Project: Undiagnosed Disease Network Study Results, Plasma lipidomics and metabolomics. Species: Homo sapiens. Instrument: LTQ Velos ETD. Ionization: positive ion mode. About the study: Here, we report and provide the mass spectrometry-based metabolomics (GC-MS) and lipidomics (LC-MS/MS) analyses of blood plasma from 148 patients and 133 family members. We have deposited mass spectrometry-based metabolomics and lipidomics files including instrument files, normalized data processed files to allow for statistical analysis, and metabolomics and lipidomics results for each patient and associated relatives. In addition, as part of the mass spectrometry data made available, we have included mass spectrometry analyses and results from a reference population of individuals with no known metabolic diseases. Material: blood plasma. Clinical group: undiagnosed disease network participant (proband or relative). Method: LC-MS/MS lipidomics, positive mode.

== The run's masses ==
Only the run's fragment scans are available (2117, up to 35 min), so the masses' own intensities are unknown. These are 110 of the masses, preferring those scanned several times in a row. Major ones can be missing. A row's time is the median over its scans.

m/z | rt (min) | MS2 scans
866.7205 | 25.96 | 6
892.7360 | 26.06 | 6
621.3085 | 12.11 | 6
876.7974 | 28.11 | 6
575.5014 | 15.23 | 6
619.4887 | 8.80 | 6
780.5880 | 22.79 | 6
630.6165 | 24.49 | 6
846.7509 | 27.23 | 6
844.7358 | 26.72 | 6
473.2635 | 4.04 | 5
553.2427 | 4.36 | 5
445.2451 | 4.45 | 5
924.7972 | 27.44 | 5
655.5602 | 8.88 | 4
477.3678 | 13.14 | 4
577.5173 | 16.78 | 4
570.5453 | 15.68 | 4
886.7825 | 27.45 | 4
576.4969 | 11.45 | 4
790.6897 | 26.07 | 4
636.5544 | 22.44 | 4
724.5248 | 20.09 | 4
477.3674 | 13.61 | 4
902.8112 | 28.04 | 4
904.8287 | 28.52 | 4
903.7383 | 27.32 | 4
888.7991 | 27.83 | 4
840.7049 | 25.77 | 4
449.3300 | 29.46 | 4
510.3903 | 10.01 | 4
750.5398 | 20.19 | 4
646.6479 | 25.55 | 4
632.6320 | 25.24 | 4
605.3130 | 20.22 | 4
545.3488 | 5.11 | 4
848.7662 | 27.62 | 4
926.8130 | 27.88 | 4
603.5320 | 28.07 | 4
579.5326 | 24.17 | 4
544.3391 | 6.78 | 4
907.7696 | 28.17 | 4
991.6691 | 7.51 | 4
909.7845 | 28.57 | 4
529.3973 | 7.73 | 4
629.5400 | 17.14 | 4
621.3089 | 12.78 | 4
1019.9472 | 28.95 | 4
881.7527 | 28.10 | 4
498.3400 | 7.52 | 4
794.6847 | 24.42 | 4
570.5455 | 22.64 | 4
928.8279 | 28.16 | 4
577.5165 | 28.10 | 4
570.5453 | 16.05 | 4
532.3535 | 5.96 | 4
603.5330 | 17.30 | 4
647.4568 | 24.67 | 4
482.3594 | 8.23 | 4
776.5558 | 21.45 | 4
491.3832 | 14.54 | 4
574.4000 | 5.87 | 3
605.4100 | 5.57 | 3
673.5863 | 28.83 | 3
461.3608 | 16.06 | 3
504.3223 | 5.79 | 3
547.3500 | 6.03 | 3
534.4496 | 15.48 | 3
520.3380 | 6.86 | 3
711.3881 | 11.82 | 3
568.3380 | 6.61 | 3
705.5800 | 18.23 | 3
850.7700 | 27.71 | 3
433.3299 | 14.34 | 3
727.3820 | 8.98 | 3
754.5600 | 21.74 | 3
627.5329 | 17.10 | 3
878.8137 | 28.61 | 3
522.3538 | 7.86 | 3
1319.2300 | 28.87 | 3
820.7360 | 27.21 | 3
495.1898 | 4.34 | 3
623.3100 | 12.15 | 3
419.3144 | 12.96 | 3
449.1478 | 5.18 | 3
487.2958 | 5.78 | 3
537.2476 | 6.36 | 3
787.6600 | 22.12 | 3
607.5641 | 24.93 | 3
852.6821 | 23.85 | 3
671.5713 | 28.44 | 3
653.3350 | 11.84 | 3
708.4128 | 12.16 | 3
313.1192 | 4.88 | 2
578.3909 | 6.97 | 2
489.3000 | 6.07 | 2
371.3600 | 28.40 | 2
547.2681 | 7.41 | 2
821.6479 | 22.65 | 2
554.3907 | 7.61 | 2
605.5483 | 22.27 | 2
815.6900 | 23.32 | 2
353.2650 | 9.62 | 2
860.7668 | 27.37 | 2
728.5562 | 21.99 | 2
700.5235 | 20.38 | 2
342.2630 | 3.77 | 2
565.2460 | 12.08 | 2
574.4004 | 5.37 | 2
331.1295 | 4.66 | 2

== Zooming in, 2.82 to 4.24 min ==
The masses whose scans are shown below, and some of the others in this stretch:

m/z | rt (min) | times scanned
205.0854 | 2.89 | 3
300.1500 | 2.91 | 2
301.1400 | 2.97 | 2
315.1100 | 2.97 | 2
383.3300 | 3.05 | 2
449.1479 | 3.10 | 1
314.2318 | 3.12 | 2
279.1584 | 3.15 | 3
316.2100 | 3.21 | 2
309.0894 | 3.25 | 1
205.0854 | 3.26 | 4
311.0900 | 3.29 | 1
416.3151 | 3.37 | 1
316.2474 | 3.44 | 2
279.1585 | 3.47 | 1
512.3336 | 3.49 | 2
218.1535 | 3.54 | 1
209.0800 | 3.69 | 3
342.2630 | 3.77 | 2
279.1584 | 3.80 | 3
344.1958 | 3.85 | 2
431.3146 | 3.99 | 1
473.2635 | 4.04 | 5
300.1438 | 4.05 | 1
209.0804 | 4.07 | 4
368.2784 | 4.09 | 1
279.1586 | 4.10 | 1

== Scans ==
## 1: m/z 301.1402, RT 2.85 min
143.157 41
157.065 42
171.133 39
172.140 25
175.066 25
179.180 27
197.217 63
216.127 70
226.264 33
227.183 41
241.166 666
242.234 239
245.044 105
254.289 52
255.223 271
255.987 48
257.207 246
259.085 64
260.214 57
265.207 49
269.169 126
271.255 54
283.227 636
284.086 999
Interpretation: Tentative composition C16H22NaO4+. This scan alone may not settle the call.

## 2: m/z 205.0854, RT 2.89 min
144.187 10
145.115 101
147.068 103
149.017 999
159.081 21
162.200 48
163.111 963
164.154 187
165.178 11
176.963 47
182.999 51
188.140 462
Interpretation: Tentative composition C12H13O3+. This scan alone may not settle the call. Some main peaks are unassigned, so the spectrum may be mixed.

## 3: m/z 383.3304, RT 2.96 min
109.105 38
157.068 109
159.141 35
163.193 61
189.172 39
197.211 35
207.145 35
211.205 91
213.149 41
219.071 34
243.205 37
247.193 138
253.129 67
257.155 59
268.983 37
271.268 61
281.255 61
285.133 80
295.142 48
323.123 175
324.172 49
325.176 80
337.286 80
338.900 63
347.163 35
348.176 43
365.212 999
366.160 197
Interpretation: Tentative composition C27H43O+. This scan alone may not settle the call.

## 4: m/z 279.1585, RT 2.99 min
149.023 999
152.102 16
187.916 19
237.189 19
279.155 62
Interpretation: Ion C16H23O4+, likely [M+H]+ of C16H22O4; structure open. Estimated probability 0.77.
Peak formulas, by exact mass:
  m/z 149.023 C8H5O3+
Chance of each structure for C16H22O4 [M+H]+:
  Dibutyl phthalate, CCCCOC(=O)c1ccccc1C(=O)OCCCC, p=27%
  Octyl hydrogen phthalate, CCCCCCCCOC(=O)c1ccccc1C(=O)O, p=6%
  Diisobutyl phthalate, CC(C)COC(=O)c1ccccc1C(=O)OCC(C)C, p=6%
  none of these, p=61%

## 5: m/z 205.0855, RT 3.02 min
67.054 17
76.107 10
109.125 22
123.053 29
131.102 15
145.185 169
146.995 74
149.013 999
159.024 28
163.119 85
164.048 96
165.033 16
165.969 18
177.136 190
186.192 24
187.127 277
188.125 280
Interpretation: Tentative composition C12H13O3+. This scan alone may not settle the call. Some main peaks are unassigned, so the spectrum may be mixed.

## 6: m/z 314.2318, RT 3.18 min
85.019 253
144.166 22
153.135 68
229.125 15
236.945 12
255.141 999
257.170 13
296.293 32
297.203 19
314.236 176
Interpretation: Tentative composition C17H32NO4+. This scan alone may not settle the call. Some main peaks are unassigned, so the spectrum may be mixed.

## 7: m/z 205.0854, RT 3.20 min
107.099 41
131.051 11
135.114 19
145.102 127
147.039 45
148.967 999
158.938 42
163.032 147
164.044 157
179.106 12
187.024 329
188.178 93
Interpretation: Tentative composition C12H13O3+. This scan alone may not settle the call. Some main peaks are unassigned, so the spectrum may be mixed.

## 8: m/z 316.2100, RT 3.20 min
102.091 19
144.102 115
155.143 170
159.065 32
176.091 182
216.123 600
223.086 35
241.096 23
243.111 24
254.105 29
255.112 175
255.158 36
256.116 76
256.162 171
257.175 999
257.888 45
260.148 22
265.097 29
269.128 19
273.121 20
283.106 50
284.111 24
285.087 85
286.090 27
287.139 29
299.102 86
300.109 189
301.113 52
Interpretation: Ion C16H30NO5+, likely [M+H]+ of C16H29NO5; structure open. This scan alone may not settle the call. Estimated probability 0.70.
Peak formulas, by exact mass:
  m/z 144.102 C7H14NO2+
  m/z 155.143 C10H19O+
  m/z 176.091 C7H14NO4+
  m/z 216.123 C10H18NO4+
  m/z 257.175 C14H25O4+ (loss of C2H5NO)
Chance of each structure for C16H29NO5 [M+H]+:
  COC(=O)CCC(=O)OCCN1C(C)(C)CC(O)CC1(C)C, p=23%
  C=C(CC(=O)OC)OOCCN1C(C)(C)CC(O)CC1(C)C, p=10%
  none of these, p=67%

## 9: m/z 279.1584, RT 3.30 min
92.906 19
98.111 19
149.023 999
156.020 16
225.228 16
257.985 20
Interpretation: Ion C16H23O4+, likely [M+H]+ of C16H22O4; structure open. Estimated probability 0.80.
Peak formulas, by exact mass:
  m/z 149.023 C8H5O3+
Chance of each structure for C16H22O4 [M+H]+:
  Dibutyl phthalate, CCCCOC(=O)c1ccccc1C(=O)OCCCC, p=29%
  Diisobutyl phthalate, CC(C)COC(=O)c1ccccc1C(=O)OCC(C)C, p=8%
  Octyl hydrogen phthalate, CCCCCCCCOC(=O)c1ccccc1C(=O)O, p=7%
  none of these, p=56%

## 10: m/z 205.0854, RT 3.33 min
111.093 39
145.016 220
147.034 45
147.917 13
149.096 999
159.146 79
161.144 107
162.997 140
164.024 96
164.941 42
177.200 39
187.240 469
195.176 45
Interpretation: Ion formula C12H13O3+; adduct and structure open. This scan alone may not settle the call. Estimated probability 0.95.
Peak formulas, by exact mass:
  m/z 149.096 C10H13O+ (loss of C2O2)

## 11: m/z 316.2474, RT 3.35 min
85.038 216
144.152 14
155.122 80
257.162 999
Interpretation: Ion formula C17H34NO4+; adduct and structure open. This scan alone may not settle the call.

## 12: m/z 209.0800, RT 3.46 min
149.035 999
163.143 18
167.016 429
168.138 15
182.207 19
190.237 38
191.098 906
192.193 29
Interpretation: Tentative composition C11H13O4+. This scan alone may not settle the call. Some main peaks are unassigned, so the spectrum may be mixed.

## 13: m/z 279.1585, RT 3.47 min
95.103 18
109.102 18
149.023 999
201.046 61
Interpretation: Ion C16H23O4+, likely [M+H]+ of C16H22O4; structure open. Estimated probability 0.91.
Peak formulas, by exact mass:
  m/z 149.023 C8H5O3+

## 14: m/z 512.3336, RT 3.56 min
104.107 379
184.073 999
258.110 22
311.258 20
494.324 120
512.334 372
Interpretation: A weak lead: LPC 16:0;O, C24H50NO8P, [M+H]+. Estimated probability 0.99.
Peak formulas, by exact mass:
  m/z 104.107 C5H14NO+
  m/z 184.073 C5H15NO4P+
  m/z 494.324 C24H49NO7P+ (loss of H2O)
  m/z 512.334 precursor

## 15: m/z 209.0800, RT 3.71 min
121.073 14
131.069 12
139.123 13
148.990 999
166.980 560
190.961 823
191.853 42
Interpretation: Probably not a sample metabolite as such: calcium adduct ion, CaC5H17N2O4+. This scan alone may not settle the call. Estimated probability 0.70.

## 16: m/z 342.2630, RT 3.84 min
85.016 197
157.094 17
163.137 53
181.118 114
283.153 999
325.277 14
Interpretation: Tentative composition C19H36NO4+. This scan alone may not settle the call. Some main peaks are unassigned, so the spectrum may be mixed.

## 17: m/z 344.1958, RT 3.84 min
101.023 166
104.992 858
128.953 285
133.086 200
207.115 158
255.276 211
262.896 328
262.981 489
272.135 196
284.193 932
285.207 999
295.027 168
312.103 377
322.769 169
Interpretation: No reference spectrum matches. No formula scored well. Fragments with one fitting formula: 133.086 C6H13O3+, 101.023 C4H5O3+. Often a marker: 133.086 (polyethylene glycol unit); isomers are possible.

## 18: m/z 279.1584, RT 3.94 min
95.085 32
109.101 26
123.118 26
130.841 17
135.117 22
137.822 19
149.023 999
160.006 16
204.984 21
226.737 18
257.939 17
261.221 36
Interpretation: [M+H]+ of C16H22O4; a weak lead is Dibutyl phthalate, CCCCOC(=O)c1ccccc1C(=O)OCCCC or something close to it. Estimated probability 0.51. Likely class: Benzene and substituted derivatives.
Peak formulas, by exact mass:
  m/z 149.023 C8H5O3+

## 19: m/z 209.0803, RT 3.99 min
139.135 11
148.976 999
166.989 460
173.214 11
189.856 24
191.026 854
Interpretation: Tentative composition C11H13O4+. This scan alone may not settle the call. Some main peaks are unassigned, so the spectrum may be mixed.

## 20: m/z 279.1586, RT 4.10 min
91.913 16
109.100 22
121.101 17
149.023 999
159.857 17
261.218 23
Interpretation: [M+H]+ of C16H22O4; a weak lead is Dibutyl phthalate, CCCCOC(=O)c1ccccc1C(=O)OCCCC or something close to it. Estimated probability 0.52. Likely class: Benzene and substituted derivatives.
Peak formulas, by exact mass:
  m/z 149.023 C8H5O3+

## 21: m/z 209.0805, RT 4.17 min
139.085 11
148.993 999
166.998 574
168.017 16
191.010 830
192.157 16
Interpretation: Tentative composition C11H13O4+. This scan alone may not settle the call. Some main peaks are unassigned, so the spectrum may be mixed.

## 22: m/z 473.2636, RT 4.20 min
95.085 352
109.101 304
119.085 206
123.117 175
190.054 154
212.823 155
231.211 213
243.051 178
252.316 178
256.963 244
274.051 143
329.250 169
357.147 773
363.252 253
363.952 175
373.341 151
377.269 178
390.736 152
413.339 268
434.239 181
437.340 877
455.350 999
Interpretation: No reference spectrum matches. No formula scored well. Fragments with one fitting formula: 109.101 C8H13+, 95.085 C7H11+.

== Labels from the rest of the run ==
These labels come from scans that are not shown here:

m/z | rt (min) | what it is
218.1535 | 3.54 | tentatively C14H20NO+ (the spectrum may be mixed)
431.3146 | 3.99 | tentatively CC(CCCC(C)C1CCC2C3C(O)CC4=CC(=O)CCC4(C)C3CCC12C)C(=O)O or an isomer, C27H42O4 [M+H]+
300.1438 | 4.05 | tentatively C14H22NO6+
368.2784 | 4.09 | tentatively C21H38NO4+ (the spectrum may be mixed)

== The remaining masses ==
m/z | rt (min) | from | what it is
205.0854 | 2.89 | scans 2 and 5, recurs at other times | tentatively C12H13O3+ (the spectrum may be mixed) (perhaps background, or a peak's tail)
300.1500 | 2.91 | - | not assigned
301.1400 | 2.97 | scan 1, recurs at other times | tentatively C16H22NaO4+ (perhaps background, or a peak's tail)
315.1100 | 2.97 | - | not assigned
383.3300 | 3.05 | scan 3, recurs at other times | tentatively C27H43O+ (perhaps background, or a peak's tail)
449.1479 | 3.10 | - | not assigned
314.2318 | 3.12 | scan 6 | tentatively C17H32NO4+ (the spectrum may be mixed)
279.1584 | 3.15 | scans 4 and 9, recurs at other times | probably C16H22O4 [M+H]+ (perhaps background, or a peak's tail)
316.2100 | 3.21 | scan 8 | probably C16H29NO5 [M+H]+
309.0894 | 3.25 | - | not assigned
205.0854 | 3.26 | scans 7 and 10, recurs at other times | tentatively C12H13O3+ (the spectrum may be mixed) (perhaps background, or a peak's tail)
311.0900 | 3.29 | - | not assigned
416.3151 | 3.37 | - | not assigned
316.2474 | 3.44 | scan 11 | probably C17H34NO4+
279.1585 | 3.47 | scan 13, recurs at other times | probably C16H22O4 [M+H]+ (perhaps background, or a peak's tail)
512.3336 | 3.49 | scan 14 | tentatively LPC 16:0;O, C24H50NO8P [M+H]+
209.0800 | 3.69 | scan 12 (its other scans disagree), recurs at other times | tentatively C11H13O4+ (the spectrum may be mixed) (perhaps background, or a peak's tail)
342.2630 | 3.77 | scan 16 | tentatively C19H36NO4+ (the spectrum may be mixed)
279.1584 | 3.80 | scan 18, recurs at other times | tentatively Dibutyl phthalate or an isomer, C16H22O4 [M+H]+, usually a lab contaminant (perhaps background, or a peak's tail)
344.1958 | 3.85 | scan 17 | not assigned
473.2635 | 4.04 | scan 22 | not assigned
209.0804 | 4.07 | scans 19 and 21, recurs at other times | tentatively C11H13O4+ (the spectrum may be mixed) (perhaps background, or a peak's tail)
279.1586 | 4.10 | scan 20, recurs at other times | tentatively Dibutyl phthalate or an isomer, C16H22O4 [M+H]+, usually a lab contaminant (perhaps background, or a peak's tail)